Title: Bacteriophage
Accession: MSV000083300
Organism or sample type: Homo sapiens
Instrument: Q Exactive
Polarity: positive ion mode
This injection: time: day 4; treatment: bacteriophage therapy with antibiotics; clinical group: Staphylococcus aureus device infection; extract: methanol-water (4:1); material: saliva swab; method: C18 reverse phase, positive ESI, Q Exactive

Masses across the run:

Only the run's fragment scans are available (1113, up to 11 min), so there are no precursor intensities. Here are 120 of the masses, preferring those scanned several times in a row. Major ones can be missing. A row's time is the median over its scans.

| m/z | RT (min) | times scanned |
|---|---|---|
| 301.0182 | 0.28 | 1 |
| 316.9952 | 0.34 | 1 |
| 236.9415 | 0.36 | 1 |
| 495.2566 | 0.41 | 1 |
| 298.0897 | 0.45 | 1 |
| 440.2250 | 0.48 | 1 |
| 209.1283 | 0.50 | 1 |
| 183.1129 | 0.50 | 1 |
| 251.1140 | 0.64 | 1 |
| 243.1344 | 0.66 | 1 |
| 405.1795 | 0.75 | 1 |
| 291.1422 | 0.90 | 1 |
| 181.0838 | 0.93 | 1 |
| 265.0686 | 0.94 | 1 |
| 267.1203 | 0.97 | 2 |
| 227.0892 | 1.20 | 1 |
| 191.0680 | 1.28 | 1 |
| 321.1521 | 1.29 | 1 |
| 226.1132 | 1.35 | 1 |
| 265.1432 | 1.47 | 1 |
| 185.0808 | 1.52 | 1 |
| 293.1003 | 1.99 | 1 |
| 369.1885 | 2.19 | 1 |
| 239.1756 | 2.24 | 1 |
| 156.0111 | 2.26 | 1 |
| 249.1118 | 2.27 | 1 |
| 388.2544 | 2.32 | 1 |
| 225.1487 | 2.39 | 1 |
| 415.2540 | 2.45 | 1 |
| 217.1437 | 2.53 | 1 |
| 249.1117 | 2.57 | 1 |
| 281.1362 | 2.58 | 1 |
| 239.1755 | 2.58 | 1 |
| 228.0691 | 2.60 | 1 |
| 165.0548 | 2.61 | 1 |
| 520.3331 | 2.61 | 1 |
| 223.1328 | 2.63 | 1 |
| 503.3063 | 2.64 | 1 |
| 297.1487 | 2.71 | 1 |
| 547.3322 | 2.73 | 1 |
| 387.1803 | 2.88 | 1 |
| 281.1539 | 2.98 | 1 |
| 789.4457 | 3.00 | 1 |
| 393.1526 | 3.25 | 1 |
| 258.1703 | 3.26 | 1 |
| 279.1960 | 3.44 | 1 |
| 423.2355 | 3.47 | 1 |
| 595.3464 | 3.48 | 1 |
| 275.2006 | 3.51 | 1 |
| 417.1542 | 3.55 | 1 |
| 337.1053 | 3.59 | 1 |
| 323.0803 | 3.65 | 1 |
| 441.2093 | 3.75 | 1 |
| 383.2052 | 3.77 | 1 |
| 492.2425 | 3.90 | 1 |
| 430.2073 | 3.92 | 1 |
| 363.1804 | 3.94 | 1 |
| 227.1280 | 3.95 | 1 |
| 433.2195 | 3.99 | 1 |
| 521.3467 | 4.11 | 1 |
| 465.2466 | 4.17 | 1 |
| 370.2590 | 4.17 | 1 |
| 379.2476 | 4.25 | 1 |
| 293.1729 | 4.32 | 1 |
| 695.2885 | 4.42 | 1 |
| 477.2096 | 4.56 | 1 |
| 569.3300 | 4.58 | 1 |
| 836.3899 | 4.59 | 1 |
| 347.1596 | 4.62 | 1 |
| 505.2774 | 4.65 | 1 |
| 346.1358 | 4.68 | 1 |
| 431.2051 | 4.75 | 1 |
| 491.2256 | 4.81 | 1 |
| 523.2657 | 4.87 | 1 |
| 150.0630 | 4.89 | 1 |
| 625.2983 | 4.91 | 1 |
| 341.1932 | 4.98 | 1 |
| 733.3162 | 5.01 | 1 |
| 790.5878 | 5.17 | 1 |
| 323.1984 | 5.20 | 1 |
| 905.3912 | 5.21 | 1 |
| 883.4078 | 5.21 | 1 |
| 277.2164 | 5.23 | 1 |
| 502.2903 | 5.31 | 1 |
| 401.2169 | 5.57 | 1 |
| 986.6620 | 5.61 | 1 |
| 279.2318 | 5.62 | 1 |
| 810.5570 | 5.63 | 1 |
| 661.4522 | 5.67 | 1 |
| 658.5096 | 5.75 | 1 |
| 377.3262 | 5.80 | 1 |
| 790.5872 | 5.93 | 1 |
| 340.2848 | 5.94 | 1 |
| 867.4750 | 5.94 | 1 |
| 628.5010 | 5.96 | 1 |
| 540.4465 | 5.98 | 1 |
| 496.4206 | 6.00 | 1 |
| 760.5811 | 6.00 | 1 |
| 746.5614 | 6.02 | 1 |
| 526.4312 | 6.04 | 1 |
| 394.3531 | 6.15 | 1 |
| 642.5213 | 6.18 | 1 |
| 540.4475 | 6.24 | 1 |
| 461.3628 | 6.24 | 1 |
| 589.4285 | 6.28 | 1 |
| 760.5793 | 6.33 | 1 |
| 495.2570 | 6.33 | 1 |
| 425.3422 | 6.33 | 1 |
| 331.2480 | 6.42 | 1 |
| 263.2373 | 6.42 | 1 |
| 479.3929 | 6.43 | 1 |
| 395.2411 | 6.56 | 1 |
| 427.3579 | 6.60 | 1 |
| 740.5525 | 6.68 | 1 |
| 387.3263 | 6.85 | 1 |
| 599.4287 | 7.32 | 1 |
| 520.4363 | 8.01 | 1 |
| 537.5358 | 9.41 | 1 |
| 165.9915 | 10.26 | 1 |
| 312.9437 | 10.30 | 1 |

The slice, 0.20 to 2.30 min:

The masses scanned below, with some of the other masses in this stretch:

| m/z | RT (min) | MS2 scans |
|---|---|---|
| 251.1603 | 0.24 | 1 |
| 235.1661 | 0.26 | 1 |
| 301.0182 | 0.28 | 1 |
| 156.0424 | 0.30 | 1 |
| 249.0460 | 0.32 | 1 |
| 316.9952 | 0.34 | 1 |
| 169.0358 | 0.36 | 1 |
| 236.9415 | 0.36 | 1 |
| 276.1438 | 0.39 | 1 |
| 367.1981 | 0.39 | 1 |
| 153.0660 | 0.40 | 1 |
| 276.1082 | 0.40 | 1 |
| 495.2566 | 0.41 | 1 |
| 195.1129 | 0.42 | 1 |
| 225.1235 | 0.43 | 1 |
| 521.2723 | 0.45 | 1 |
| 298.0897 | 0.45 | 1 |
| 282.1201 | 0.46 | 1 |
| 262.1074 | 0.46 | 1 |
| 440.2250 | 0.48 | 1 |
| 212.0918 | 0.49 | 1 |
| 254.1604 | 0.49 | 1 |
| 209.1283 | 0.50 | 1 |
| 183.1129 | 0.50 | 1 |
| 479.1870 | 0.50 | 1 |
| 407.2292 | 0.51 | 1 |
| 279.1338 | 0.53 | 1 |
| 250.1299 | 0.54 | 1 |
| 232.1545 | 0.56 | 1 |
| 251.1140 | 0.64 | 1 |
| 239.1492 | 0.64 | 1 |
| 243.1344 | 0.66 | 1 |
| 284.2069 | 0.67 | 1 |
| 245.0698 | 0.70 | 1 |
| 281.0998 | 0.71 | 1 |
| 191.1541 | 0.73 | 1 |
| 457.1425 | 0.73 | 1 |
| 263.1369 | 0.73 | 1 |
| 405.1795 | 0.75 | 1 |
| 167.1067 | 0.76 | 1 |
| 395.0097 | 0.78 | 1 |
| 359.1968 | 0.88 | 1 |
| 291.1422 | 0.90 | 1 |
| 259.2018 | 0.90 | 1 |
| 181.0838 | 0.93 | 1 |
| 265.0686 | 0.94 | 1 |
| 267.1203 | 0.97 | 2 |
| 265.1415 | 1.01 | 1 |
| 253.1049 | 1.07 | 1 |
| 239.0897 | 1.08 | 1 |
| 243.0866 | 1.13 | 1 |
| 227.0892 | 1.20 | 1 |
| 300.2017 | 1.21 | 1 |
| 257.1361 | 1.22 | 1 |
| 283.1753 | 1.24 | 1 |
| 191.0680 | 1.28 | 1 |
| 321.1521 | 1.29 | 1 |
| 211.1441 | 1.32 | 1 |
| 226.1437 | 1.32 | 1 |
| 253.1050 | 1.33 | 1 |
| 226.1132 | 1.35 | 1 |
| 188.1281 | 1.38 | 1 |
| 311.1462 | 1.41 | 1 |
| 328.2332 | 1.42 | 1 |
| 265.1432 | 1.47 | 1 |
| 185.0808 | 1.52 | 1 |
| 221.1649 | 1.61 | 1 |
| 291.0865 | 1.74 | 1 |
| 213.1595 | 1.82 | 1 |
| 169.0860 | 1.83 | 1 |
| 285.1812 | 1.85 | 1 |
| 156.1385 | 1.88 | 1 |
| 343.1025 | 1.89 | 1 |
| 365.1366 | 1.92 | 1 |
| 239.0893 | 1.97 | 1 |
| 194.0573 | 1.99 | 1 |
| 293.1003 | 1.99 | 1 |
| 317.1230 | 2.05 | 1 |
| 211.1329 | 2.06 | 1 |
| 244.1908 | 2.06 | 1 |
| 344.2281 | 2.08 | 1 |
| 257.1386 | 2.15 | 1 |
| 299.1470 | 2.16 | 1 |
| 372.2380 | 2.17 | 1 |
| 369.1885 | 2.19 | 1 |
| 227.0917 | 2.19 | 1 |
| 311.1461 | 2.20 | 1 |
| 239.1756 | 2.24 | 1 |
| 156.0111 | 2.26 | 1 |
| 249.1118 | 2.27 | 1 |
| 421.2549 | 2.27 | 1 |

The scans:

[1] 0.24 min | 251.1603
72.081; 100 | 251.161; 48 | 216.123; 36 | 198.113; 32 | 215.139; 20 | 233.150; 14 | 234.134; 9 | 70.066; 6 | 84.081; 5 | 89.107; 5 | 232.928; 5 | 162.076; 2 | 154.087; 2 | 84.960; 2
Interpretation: C10H23N2O5+; most likely C10H22N2O5 as [M+H]+. No structure assigned. Estimated probability 1.00. Likely class: Organooxygen compounds.
Chance of each structure for C10H22N2O5 [M+H]+: 0.05 NCCCCNCC(=O)C(O)C(O)C(O)CO (in silico) | 0.04 NCCCCNC1C(O)OC(CO)C(O)C1O (in silico) | 0.04 NCCCCNCC1(O)OC(CO)C(O)C1O (in silico) | 0.03 NCCCCNC(C=O)C(O)C(O)C(O)CO (in silico) | 0.84 none of these
Annotated peaks: 70.066: C4H8N+ | 72.081: C4H10N+ | 84.081: C5H10N+ | 89.107: C4H13N2+ | 198.113: C10H16NO3+ loss of 2 H2O + NH3 | 215.139: C10H19N2O3+ loss of 2 H2O | 216.123: C10H18NO4+ loss of H2O + NH3 | 233.150: C10H21N2O4+ loss of H2O | 234.134: C10H20NO5+ loss of NH3 | 251.161: C10H23N2O5+ precursor

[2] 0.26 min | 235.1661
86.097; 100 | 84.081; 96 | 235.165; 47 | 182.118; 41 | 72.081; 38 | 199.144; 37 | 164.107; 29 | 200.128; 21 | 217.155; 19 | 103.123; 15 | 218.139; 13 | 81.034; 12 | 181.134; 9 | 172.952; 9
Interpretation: C10H23N2O4+; most likely C10H22N2O4 as [M+H]+. No structure assigned. Estimated probability 0.95. Likely class: Organooxygen compounds.
Chance of each structure for C10H22N2O4 [M+H]+: 0.39 1-(5-aminopentylamino)-3,4,5-trihydroxypentan-2-one, NCCCCCNCC(=O)C(O)C(O)CO | 0.03 NCCCCCNCC1OC(O)C(O)C1O (in silico) | 0.58 none of these
Annotated peaks: 72.081: C4H10N+ | 81.034: C5H5O+ | 84.081: C5H10N+ | 86.097: C5H12N+ | 103.123: C5H15N2+ | 164.107: C10H14NO+ | 181.134: C10H17N2O+ loss of 3 H2O | 182.118: C10H16NO2+ loss of 2 H2O + NH3 | 199.144: C10H19N2O2+ loss of 2 H2O | 200.128: C10H18NO3+ loss of H2O + NH3 | 217.155: C10H21N2O3+ loss of H2O | 218.139: C10H20NO4+ loss of NH3 | 235.165: C10H23N2O4+ precursor

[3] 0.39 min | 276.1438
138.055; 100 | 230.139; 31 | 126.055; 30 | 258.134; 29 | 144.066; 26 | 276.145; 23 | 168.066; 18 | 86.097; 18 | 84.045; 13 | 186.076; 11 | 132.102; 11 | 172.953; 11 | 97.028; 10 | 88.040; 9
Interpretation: The ion is C12H22NO6+. Estimated probability 1.00. Likely class: Carboxylic acids and derivatives.
Chance of each structure for C12H23NO7 [M+H-H2O]+: 0.25 CC(C)CC(NC(C=O)C(O)C(O)C(O)CO)C(=O)O | 0.06 CC(C)CC(NCC(=O)C(O)C(O)C(O)CO)C(=O)O | 0.69 none of these
Annotated peaks: 84.045: C4H6NO+ | 86.097: C5H12N+ | 88.040: C3H6NO2+ | 97.028: C5H5O2+ | 126.055: C6H8NO2+ | 132.102: C6H14NO2+ | 138.055: C7H8NO2+ | 144.066: C6H10NO3+ | 186.076: C8H12NO4+ loss of C4H10O2 | 230.139: C11H20NO4+ loss of CH2O2 | 258.134: C12H20NO5+ loss of H2O | 276.145: C12H22NO6+ precursor

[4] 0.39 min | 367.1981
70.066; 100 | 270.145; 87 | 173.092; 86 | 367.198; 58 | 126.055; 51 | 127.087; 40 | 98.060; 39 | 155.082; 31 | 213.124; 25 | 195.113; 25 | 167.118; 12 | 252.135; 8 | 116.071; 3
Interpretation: C17H27N4O5+; most likely C17H26N4O5 as [M+H]+. No structure assigned. Estimated probability 1.00. Likely class: Polypeptides.
Chance of each structure for C17H26N4O5 [M+H]+: 0.09 O=C(O)CNC(=O)C1CCCN1C(=O)C1CCCN1C(=O)C1CCCN1 (in silico) | 0.07 O=C(O)C1CCCN1C(=O)CNC(=O)C1CCCN1C(=O)C1CCCN1 (in silico) | 0.84 none of these
Annotated peaks: 70.066: C4H8N+ | 98.060: C5H8NO+ | 126.055: C6H8NO2+ | 127.087: C6H11N2O+ | 155.082: C7H11N2O2+ | 167.118: C9H15N2O+ | 173.092: C7H13N2O3+ | 195.113: C10H15N2O2+ | 213.124: C10H17N2O3+ | 252.135: C12H18N3O3+ | 270.145: C12H20N3O4+ loss of C5H7NO | 367.198: C17H27N4O5+ precursor

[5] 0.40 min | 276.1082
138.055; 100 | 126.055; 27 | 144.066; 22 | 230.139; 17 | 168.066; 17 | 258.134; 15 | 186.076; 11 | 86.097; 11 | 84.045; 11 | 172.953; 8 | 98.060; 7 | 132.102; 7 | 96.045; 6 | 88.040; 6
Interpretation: The ion is C11H18NO7+. Estimated probability 0.99.
Chance of each structure: 0.18 CC(O)=NC1C2OCC(O2)C(O)C1OC(C)C(=O)O as [M+H]+ | 0.16 N-Acetylmuramic Acid, CC(=O)NC1C(O)OC(CO)C(O)C1OC(C)C(=O)O as [M+H-H2O]+ | 0.66 none of these
Annotated peaks: 84.045: C4H6NO+ | 86.097: C5H12N+ | 88.040: C3H6NO2+ | 96.045: C5H6NO+ | 98.060: C5H8NO+ | 126.055: C6H8NO2+ | 132.102: C6H14NO2+ | 138.055: C7H8NO2+ | 144.066: C6H10NO3+ | 168.066: C8H10NO3+ | 186.076: C8H12NO4+ loss of C3H6O3

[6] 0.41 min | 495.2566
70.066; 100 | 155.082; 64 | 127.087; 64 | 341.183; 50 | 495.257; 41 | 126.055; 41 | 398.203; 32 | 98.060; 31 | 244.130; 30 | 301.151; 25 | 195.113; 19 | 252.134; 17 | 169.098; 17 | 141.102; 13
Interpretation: C22H35N6O7+; most likely C22H34N6O7 as [M+H]+. No structure assigned. Estimated probability 0.91. Likely class: Polypeptides.
Chance of each structure for C22H34N6O7 [M+H]+: 0.23 NCC(=O)N1CCCC1C(=O)N1CCCC1C(=O)N1CCCC1C(=O)NC(CCC(N)=O)C(=O)O (in silico) | 0.77 none of these
Annotated peaks: 70.066: C4H8N+ | 98.060: C5H8NO+ | 126.055: C6H8NO2+ | 127.087: C6H11N2O+ | 141.102: C7H13N2O+ | 155.082: C7H11N2O2+ | 169.098: C8H13N2O2+ | 195.113: C10H15N2O2+ | 244.130: C10H18N3O4+ | 252.134: C12H18N3O3+ | 301.151: C12H21N4O5+ | 341.183: C15H25N4O5+ | 398.203: C17H28N5O6+ loss of C5H7NO | 495.257: C22H35N6O7+ precursor

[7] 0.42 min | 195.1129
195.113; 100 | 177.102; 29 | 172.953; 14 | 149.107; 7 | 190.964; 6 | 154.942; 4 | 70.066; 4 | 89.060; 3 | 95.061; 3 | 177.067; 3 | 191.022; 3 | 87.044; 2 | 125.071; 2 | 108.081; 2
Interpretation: The ion is C10H15N2O2+. Estimated probability 0.90.
Chance of each structure: 0.08 MDAI, NC1Cc2cc3c(cc2C1)OCO3 as [M+NH4]+ | 0.04 Laccarin, CC(O)=C1C(O)=NC2C1=NCCC2C as [M+H]+ | 0.88 none of these
Annotated peaks: 70.066: C4H8N+ | 87.044: C4H7O2+ | 95.061: C5H7N2+ | 108.081: C7H10N+ loss of C3H5NO2 | 125.071: C6H9N2O+ loss of C4H6O | 149.107: C9H13N2+ loss of CH2O2 | 177.102: C10H13N2O+ loss of H2O | 195.113: C10H15N2O2+ precursor

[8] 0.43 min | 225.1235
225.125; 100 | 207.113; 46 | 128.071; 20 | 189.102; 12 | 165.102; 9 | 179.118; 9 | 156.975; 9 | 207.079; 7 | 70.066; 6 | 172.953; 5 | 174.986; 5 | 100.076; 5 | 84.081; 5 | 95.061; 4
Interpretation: C11H17N2O3+; most likely C11H16N2O3 as [M+H]+. No structure assigned. Estimated probability 0.89.
Annotated peaks: 70.066: C4H8N+ | 84.081: C5H10N+ | 95.061: C5H7N2+ | 100.076: C5H10NO+ | 128.071: C6H10NO2+ loss of C5H7NO | 165.102: C9H13N2O+ loss of C2H4O2 | 179.118: C10H15N2O+ loss of CH2O2 | 189.102: C11H13N2O+ loss of 2 H2O | 207.113: C11H15N2O2+ loss of H2O | 225.125: C11H17N2O3+ precursor

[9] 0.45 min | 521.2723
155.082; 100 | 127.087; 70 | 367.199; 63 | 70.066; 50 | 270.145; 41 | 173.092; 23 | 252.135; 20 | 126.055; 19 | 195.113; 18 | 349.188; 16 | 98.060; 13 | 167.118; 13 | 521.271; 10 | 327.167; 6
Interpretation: C24H37N6O7+; most likely C24H36N6O7 as [M+H]+. No structure assigned. Estimated probability 1.00. Likely class: Polypeptides.
Chance of each structure for C24H36N6O7 [M+H]+: 0.19 NCC(=O)N1CCCC1C(=O)N1CCCC1C(=O)N1CCCC1C(=O)N1CCCC1C(=O)NCC(=O)O (in silico) | 0.11 O=C(NCC(=O)N1CCCC1C(=O)N1CCCC1C(=O)NCC(=O)N1CCCC1C(=O)O)C1CCCN1 | 0.70 none of these
Annotated peaks: 70.066: C4H8N+ | 98.060: C5H8NO+ | 126.055: C6H8NO2+ | 127.087: C6H11N2O+ | 155.082: C7H11N2O2+ | 167.118: C9H15N2O+ | 173.092: C7H13N2O3+ | 195.113: C10H15N2O2+ | 252.135: C12H18N3O3+ | 270.145: C12H20N3O4+ | 327.167: C14H23N4O5+ | 349.188: C17H25N4O4+ | 367.199: C17H27N4O5+ | 521.271: C24H37N6O7+ precursor

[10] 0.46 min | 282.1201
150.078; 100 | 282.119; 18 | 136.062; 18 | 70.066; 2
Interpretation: The ion is C11H16N5O4+. Estimated probability 0.98.
Annotated peaks: 136.062: C5H6N5+ | 150.078: C6H8N5+ | 282.119: C11H16N5O4+ precursor

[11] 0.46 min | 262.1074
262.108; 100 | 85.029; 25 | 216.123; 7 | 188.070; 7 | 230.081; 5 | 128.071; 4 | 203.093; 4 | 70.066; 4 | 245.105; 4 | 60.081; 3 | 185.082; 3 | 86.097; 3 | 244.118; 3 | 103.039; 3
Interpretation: The ion is C14H16NO4+. Estimated probability 0.92.
Annotated peaks: 60.081: C3H10N+ | 70.066: C4H8N+ | 85.029: C4H5O2+ | 103.039: C4H7O3+ | 128.071: C6H10NO2+ | 188.070: C11H10NO2+ loss of C3H6O2 | 230.081: C13H12NO3+ loss of CH4O | 245.105: C14H15NO3+• | 262.108: C14H16NO4+ precursor

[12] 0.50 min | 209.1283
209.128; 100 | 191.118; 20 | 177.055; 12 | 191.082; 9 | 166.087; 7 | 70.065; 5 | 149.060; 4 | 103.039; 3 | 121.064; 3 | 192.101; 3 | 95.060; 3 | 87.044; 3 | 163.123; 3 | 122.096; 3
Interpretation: The ion is C11H17N2O2+. Estimated probability 0.93.
Annotated peaks: 70.065: C4H8N+ | 87.044: C4H7O2+ | 95.060: C5H7N2+ | 121.064: C8H9O+ loss of C3H8N2O | 122.096: C8H12N+ loss of C3H5NO2 | 149.060: C9H9O2+ loss of C2H8N2 | 163.123: C10H15N2+ loss of CH2O2 | 166.087: C9H12NO2+ loss of C2H5N | 191.118: C11H15N2O+ loss of H2O | 192.101: C11H14NO2+ loss of NH3 | 209.128: C11H17N2O2+ precursor

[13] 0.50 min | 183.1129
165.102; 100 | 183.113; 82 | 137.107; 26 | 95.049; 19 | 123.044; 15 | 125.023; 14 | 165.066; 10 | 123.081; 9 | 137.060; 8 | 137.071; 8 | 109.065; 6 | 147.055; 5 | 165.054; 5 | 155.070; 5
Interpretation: C9H15N2O2+; most likely C9H14N2O2 as [M+H]+. No structure assigned. Estimated probability 0.77.
Annotated peaks: 95.049: C6H7O+ loss of C3H8N2O | 109.065: C7H9O+ loss of C2H6N2O | 123.044: C7H7O2+ loss of C2H8N2 | 123.081: C8H11O+ loss of CH4N2O | 137.060: C8H9O2+ loss of CH6N2 | 137.071: C7H9N2O+ loss of C2H6O | 137.107: C8H13N2+ loss of CH2O2 | 165.102: C9H13N2O+ loss of H2O | 183.113: C9H15N2O2+ precursor

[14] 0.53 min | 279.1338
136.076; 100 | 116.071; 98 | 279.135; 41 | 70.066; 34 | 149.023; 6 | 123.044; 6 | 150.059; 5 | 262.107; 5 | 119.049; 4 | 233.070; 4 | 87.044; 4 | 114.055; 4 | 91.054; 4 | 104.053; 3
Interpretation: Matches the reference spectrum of tyrosyl-proline. Formula C14H18N2O4, ion [M+H]+, structure c1cc(O)ccc1CC(N)C(=O)N1CCCC1C(=O)O. Class: Carboxylic acids and derivatives.
Annotated peaks: 70.066: C4H8N+ pyrrolinium (proline/pyrrolidine immonium) | 91.054: C7H7+ benzyl/tropylium | 114.055: C5H8NO2+ (piece *N1CCCC1C(=O)O) | 116.071: C5H10NO2+ (piece *N1CCCC1C(=O)O) | 119.049: C8H7O+ | 136.076: C8H10NO+ tyrosine immonium | 262.107: C14H16NO4+ loss of NH3 | 279.135: C14H19N2O4+ precursor

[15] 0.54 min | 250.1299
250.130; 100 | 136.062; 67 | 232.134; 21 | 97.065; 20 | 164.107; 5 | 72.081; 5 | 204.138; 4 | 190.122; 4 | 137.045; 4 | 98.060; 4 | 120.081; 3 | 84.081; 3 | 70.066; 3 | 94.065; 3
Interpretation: C11H16N5O2+; most likely C11H15N5O2 as [M+H]+. No structure assigned. Estimated probability 0.91.
Annotated peaks: 70.066: C4H8N+ | 72.081: C4H10N+ | 84.081: C5H10N+ | 94.065: C6H8N+ | 97.065: C6H9O+ | 98.060: C5H8NO+ | 120.081: C8H10N+ | 136.062: C5H6N5+ | 137.045: C5H5N4O+ | 250.130: C11H16N5O2+ precursor

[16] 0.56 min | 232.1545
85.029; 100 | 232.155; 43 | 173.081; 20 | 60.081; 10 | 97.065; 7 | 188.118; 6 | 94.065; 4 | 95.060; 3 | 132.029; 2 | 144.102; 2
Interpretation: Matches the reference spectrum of CAR 4:0: C11H22NO4, ion [M]+. Compound class: acylcarnitine.
Annotated peaks: 60.081: C3H10N+ | 85.029: C4H5O2+ | 144.102: C7H14NO2+ loss of C4H8O2 | 173.081: C8H13O4+ loss of C3H9N | 232.155: C11H22NO4+ precursor

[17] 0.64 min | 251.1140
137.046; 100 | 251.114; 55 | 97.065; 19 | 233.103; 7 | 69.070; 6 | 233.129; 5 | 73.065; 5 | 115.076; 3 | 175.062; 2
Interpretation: C11H15N4O3+; most likely C11H14N4O3 as [M+H]+. No structure assigned. Estimated probability 0.94.
Chance of each structure for C11H14N4O3 [M+H]+: 0.18 O=C(O)CCCCCn1cnc2c(=O)[nH]cnc21 (in silico) | 0.06 Aristeromycin M, CC1CC(n2cnc3c(=O)[nH]cnc32)C(O)C1O | 0.76 none of these
Annotated peaks: 69.070: C5H9+ | 73.065: C4H9O+ | 97.065: C6H9O+ | 137.046: C5H5N4O+ | 233.103: C11H13N4O2+ loss of H2O | 251.114: C11H15N4O3+ precursor

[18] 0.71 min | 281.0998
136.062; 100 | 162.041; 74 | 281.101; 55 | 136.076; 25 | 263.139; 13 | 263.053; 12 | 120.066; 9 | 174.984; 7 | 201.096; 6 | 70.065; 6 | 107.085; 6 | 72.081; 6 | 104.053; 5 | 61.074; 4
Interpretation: C10H13N6O4+; most likely C10H12N6O4 as [M+H]+. No structure assigned. Estimated probability 0.91.
Chance of each structure for C10H12N6O4 [M+H]+: 0.47 3-hydroxy-2-(7H-purin-6-ylcarbamoylamino)butanoic acid, CC(O)C(NC(=O)Nc1ncnc2nc[nH]c12)C(=O)O | 0.53 none of these
Annotated peaks: 70.065: C4H8N+ | 72.081: C4H10N+ | 120.066: C4H10NO3+ | 136.062: C5H6N5+ | 162.041: C6H4N5O+ | 281.101: C10H13N6O4+ precursor

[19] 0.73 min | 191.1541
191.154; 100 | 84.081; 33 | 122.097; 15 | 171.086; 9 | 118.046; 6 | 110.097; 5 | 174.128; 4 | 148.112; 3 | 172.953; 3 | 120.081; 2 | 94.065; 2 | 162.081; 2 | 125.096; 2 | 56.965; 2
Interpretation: The ion is C12H19N2+. Estimated probability 0.92.
Annotated peaks: 84.081: C5H10N+ | 94.065: C6H8N+ loss of C6H11N | 110.097: C7H12N+ loss of C5H7N | 120.081: C8H10N+ loss of C4H9N | 122.097: C8H12N+ loss of C4H7N | 148.112: C10H14N+ loss of C2H5N | 174.128: C12H16N+ loss of NH3 | 191.154: C12H19N2+ precursor

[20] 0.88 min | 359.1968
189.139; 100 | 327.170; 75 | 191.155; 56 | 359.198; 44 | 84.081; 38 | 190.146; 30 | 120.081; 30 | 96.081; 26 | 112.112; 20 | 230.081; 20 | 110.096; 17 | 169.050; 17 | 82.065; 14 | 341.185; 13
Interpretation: C20H27N2O4+; most likely C20H26N2O4 as [M+H]+. No structure assigned. Estimated probability 0.70.
Annotated peaks: 82.065: C5H8N+ | 84.081: C5H10N+ | 96.081: C6H10N+ | 110.096: C7H12N+ | 112.112: C7H14N+ | 120.081: C8H10N+ | 169.050: C8H9O4+ | 189.139: C12H17N2+ | 190.146: C12H18N2+• | 191.155: C12H19N2+ | 230.081: C13H12NO3+ | 327.170: C19H23N2O3+ loss of CH4O | 341.185: C20H25N2O3+ loss of H2O | 359.198: C20H27N2O4+ precursor

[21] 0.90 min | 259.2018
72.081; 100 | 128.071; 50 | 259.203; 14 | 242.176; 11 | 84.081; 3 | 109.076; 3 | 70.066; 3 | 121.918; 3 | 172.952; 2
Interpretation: C13H27N2O3+; most likely C13H26N2O3 as [M+H]+. No structure assigned. Estimated probability 0.94.
Annotated peaks: 72.081: C4H10N+ | 128.071: C6H10NO2+ | 242.176: C13H24NO3+ loss of NH3 | 259.203: C13H27N2O3+ precursor

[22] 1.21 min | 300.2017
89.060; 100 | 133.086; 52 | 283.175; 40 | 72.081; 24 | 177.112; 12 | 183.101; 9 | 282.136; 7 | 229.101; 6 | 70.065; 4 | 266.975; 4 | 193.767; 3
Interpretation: The ion is C12H30NO7+. Estimated probability 1.00. Likely class: Organooxygen compounds.
Annotated peaks: 89.060: C4H9O2+ | 133.086: C6H13O3+ | 183.101: C10H15O3+ | 283.175: C12H27O7+ loss of NH3

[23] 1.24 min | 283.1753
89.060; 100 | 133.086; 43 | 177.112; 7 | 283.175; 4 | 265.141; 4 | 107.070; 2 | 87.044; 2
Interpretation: Neutral formula C12H26O7 ([M+H]+); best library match Hexaethylene glycol, SMILES OCCOCCOCCOCCOCCOCCO. Belongs to Organic oxygen compounds / Organooxygen compounds.
Annotated peaks: 87.044: C4H7O2+ | 89.060: C4H9O2+ (piece *CCOCCO) | 133.086: C6H13O3+ (piece *CCOCCOCCO) | 177.112: C8H17O4+ (piece *CCOCCOCCOCCO) | 283.175: C12H27O7+ precursor

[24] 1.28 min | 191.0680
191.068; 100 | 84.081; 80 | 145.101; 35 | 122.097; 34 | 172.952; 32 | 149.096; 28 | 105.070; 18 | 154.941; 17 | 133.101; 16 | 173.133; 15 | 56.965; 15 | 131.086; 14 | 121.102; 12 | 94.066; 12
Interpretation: Low-mass fragments fit 105.070 C8H9+, 84.081 C5H10N+. Often a marker: 84.081 (lysine or pipecolate immonium); isomers are possible.

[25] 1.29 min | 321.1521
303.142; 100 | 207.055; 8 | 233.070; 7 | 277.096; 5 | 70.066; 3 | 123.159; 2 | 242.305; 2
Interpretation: Losses from the precursor: H2O to 303.142. Ranked ion formulas (unconfirmed): C18H25O3S+ 0.12.

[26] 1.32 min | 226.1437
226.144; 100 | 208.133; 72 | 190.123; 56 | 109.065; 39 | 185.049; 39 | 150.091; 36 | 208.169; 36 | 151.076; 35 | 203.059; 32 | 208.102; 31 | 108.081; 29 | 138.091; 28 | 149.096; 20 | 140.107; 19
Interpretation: The ion is C12H20NO3+. Estimated probability 0.99.
Annotated peaks: 108.081: C7H10N+ | 109.065: C7H9O+ | 138.091: C8H12NO+ loss of C4H8O2 | 140.107: C8H14NO+ loss of C4H6O2 | 149.096: C10H13O+ loss of C2H7NO2 | 150.091: C9H12NO+ loss of C3H8O2 | 151.076: C9H11O2+ loss of C3H9NO | 190.123: C12H16NO+ loss of 2 H2O | 208.133: C12H18NO2+ loss of H2O | 226.144: C12H20NO3+ precursor

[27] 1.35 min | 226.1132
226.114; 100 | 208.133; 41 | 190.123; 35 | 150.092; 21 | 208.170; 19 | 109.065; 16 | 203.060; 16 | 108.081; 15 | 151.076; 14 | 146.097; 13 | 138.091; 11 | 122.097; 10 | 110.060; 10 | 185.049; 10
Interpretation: Low-mass fragments fit 150.092 C9H12NO+, 146.097 C10H12N+.

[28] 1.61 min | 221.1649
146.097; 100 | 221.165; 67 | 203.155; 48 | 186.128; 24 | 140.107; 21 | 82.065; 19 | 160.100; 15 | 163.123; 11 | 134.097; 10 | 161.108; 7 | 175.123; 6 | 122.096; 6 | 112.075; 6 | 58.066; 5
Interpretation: C13H21N2O+; most likely C13H20N2O as [M+H]+. No structure assigned. Estimated probability 0.86.
Annotated peaks: 58.066: C3H8N+ | 82.065: C5H8N+ | 112.075: C6H10NO+ | 122.096: C8H12N+ loss of C5H9NO | 134.097: C9H12N+ loss of C4H9NO | 140.107: C8H14NO+ loss of C5H7N | 146.097: C10H12N+ loss of C3H9NO | 160.100: C10H12N2+• | 161.108: C10H13N2+ loss of C3H8O | 163.123: C10H15N2+ loss of C3H6O | 175.123: C11H15N2+ loss of C2H6O | 186.128: C13H16N+ loss of H2O + NH3 | 203.155: C13H19N2+ loss of H2O | 221.165: C13H21N2O+ precursor

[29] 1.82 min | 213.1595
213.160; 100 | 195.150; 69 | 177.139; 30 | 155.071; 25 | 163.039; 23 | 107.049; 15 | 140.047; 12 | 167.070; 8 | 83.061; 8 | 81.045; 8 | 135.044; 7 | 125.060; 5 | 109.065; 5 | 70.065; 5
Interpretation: C11H21N2O2+; most likely C11H20N2O2 as [M+H]+. No structure assigned. Estimated probability 0.96.
Annotated peaks: 70.065: C4H8N+ | 81.045: C4H5N2+ | 83.061: C4H7N2+ | 107.049: C7H7O+ | 109.065: C7H9O+ | 125.060: C7H9O2+ loss of C4H12N2 | 177.139: C11H17N2+ loss of 2 H2O | 195.150: C11H19N2O+ loss of H2O | 213.160: C11H21N2O2+ precursor

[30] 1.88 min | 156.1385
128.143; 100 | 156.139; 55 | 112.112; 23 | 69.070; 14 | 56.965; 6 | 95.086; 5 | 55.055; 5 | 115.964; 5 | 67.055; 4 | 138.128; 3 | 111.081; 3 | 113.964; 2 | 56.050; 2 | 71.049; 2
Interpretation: C9H18NO+; most likely C9H17NO as [M+H]+. No structure assigned. Estimated probability 0.73.
Annotated peaks: 55.055: C4H7+ | 67.055: C5H7+ loss of C4H11NO | 69.070: C5H9+ loss of C4H9NO | 95.086: C7H11+ loss of C2H7NO | 112.112: C7H14N+ loss of C2H4O | 128.143: C8H18N+ loss of CO | 156.139: C9H18NO+ precursor

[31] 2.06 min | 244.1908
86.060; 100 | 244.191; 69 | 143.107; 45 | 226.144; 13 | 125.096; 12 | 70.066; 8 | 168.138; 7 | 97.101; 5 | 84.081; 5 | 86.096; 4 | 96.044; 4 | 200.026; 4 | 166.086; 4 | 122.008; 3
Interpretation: C13H26NO3+; most likely C13H25NO3 as [M+H]+. No structure assigned. Estimated probability 0.84.
Annotated peaks: 70.066: C4H8N+ | 84.081: C5H10N+ | 86.060: C4H8NO+ | 86.096: C5H12N+ | 97.101: C7H13+ | 125.096: C8H13O+ | 143.107: C8H15O2+ | 168.138: C10H18NO+ loss of C3H8O2 | 244.191: C13H26NO3+ precursor

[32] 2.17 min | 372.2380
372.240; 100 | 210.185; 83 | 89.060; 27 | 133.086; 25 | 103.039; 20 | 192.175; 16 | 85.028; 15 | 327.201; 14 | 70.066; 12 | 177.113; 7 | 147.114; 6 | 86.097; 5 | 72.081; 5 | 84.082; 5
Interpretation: C19H34NO6+; most likely C19H33NO6 as [M+H]+. No structure assigned. This scan alone may not settle the call. Estimated probability 0.87.
Annotated peaks: 70.066: C4H8N+ | 72.081: C4H10N+ | 84.082: C5H10N+ | 85.028: C4H5O2+ | 86.097: C5H12N+ | 89.060: C4H9O2+ | 103.039: C4H7O3+ | 133.086: C6H13O3+ | 177.113: C8H17O4+ | 192.175: C13H22N+ | 210.185: C13H24NO+ | 372.240: C19H34NO6+ precursor

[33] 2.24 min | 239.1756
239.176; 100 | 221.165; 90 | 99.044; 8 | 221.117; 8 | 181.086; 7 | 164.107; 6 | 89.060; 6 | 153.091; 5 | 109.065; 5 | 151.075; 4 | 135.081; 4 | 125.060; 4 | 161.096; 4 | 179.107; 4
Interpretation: The ion is C13H23N2O2+. Estimated probability 0.99.
Annotated peaks: 99.044: C5H7O2+ | 109.065: C7H9O+ | 125.060: C7H9O2+ | 135.081: C9H11O+ | 151.075: C9H11O2+ loss of C4H12N2 | 153.091: C9H13O2+ loss of C4H10N2 | 161.096: C11H13O+ | 164.107: C10H14NO+ loss of C3H9NO | 179.107: C11H15O2+ loss of C2H8N2 | 221.165: C13H21N2O+ loss of H2O | 239.176: C13H23N2O2+ precursor

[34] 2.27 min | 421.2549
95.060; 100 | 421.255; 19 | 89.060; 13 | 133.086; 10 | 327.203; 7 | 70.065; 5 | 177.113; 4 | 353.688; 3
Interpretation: Ranked ion formulas (unconfirmed): C19H37N2O8+ 0.80. If C19H37N2O8+: fragment formulas: 327.203 C14H31O8+, 177.113 C8H17O4+, 133.086 C6H13O3+, 95.060 C5H7N2+, 89.060 C4H9O2+, 70.065 C4H8N+.

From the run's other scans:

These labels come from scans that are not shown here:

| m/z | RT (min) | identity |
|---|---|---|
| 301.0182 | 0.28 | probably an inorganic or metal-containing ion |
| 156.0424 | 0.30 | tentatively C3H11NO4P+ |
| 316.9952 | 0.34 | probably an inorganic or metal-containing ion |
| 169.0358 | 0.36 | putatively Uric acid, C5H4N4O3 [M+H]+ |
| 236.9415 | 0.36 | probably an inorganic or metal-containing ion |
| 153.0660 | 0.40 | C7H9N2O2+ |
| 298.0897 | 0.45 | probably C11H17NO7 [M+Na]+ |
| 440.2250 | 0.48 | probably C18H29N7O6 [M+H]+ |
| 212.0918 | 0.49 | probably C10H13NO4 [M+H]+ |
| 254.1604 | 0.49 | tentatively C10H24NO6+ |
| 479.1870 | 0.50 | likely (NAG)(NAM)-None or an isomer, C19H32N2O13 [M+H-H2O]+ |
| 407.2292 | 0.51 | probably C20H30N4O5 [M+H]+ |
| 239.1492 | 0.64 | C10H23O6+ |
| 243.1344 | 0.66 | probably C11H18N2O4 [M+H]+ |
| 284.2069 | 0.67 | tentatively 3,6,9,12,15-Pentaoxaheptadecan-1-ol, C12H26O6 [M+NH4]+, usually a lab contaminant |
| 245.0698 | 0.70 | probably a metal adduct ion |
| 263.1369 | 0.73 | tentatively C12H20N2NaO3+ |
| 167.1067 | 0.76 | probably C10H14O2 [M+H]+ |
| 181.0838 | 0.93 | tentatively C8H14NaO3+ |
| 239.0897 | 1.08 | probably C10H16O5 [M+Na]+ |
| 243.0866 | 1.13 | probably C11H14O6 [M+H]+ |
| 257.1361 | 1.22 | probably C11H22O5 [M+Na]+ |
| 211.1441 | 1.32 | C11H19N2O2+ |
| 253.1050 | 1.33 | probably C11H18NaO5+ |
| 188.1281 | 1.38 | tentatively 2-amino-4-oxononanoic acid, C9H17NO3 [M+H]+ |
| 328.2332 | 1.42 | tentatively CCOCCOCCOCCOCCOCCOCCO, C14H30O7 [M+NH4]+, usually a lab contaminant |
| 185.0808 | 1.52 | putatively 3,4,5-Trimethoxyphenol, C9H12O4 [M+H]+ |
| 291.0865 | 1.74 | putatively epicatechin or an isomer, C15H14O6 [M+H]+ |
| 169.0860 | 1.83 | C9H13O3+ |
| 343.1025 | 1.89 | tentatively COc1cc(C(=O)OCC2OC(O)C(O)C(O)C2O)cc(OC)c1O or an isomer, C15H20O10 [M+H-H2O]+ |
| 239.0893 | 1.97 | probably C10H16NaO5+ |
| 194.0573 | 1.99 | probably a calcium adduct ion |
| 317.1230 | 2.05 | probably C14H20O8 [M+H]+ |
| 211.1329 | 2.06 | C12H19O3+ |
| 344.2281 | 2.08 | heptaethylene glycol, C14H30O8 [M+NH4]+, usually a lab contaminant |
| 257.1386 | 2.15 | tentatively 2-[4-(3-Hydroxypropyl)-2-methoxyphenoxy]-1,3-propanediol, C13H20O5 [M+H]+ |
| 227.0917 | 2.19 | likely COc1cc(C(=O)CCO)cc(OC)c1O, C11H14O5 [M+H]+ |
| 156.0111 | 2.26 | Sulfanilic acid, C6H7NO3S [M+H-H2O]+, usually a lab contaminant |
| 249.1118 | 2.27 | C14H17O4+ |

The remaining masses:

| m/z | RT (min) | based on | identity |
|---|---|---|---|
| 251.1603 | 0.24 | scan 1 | probably C10H22N2O5 [M+H]+ |
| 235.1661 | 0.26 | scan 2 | probably C10H22N2O4 [M+H]+ |
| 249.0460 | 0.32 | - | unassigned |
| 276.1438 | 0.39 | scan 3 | C12H22NO6+ |
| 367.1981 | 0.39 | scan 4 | probably C17H26N4O5 [M+H]+ |
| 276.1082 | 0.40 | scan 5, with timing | probably [M+H]+ of the molecule that gives 298.0897 (C11H17NO7) |
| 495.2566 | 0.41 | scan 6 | probably C22H34N6O7 [M+H]+ |
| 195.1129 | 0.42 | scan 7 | C10H15N2O2+ |
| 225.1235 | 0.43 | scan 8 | probably C11H16N2O3 [M+H]+ |
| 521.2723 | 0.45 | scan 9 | probably C24H36N6O7 [M+H]+ |
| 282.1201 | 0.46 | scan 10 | C11H16N5O4+ |
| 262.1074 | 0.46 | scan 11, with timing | probably [M+H-NH3]+ of the molecule that gives 279.1338 (putatively tyrosyl-proline) |
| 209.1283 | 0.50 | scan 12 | C11H17N2O2+ |
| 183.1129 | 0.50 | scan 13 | probably C9H14N2O2 [M+H]+ |
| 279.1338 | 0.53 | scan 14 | putatively tyrosyl-proline, C14H18N2O4 [M+H]+ |
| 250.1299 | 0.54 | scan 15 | probably C11H15N5O2 [M+H]+ |
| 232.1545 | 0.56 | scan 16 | putatively CAR 4:0, C11H22NO4 [M]+ |
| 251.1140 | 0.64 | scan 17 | probably C11H14N4O3 [M+H]+ |
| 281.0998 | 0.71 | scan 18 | probably C10H12N6O4 [M+H]+ |
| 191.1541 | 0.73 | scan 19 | C12H19N2+ |
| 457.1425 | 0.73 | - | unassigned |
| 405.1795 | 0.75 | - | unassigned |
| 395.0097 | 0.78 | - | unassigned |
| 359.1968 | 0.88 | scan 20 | probably C20H26N2O4 [M+H]+ |
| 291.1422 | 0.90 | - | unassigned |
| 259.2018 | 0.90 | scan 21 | probably C13H26N2O3 [M+H]+ |
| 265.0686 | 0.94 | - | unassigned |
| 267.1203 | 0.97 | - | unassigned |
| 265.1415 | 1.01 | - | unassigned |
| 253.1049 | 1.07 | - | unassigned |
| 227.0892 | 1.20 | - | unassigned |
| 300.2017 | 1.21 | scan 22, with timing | probably [M+NH4]+ of the molecule that gives 283.1753 (putatively Hexaethylene glycol), usually a lab contaminant |
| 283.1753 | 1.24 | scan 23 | putatively Hexaethylene glycol, C12H26O7 [M+H]+, usually a lab contaminant |
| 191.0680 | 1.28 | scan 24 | unassigned |
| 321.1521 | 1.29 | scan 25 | unassigned |
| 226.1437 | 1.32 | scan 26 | C12H20NO3+ |
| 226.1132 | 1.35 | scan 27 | unassigned |
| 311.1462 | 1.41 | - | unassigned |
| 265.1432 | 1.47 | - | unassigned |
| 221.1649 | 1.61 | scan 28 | probably C13H20N2O [M+H]+ |
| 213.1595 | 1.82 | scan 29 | probably C11H20N2O2 [M+H]+ |
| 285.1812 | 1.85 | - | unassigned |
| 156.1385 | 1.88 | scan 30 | probably C9H17NO [M+H]+ |
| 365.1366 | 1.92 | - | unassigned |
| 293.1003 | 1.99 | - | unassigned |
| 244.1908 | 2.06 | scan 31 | probably C13H25NO3 [M+H]+ |
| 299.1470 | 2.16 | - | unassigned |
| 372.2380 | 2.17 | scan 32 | probably C19H33NO6 [M+H]+ |
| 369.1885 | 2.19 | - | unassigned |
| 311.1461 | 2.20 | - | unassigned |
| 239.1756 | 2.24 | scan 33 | C13H23N2O2+ |
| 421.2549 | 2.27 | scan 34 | unassigned |

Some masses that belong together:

- At 0.45 min, 2 masses probably come from one molecule, C11H17NO7: 298.0897 [M+Na]+ and 276.1082 [M+H]+.
- At 0.53 min, 2 masses probably come from one molecule, putatively tyrosyl-proline (C14H18N2O4): 279.1338 [M+H]+ and 262.1074 [M+H-NH3]+.
- At 1.24 min, 2 masses probably come from one molecule, putatively Hexaethylene glycol (C12H26O7), usually a lab contaminant: 283.1753 [M+H]+ and 300.2017 [M+NH4]+.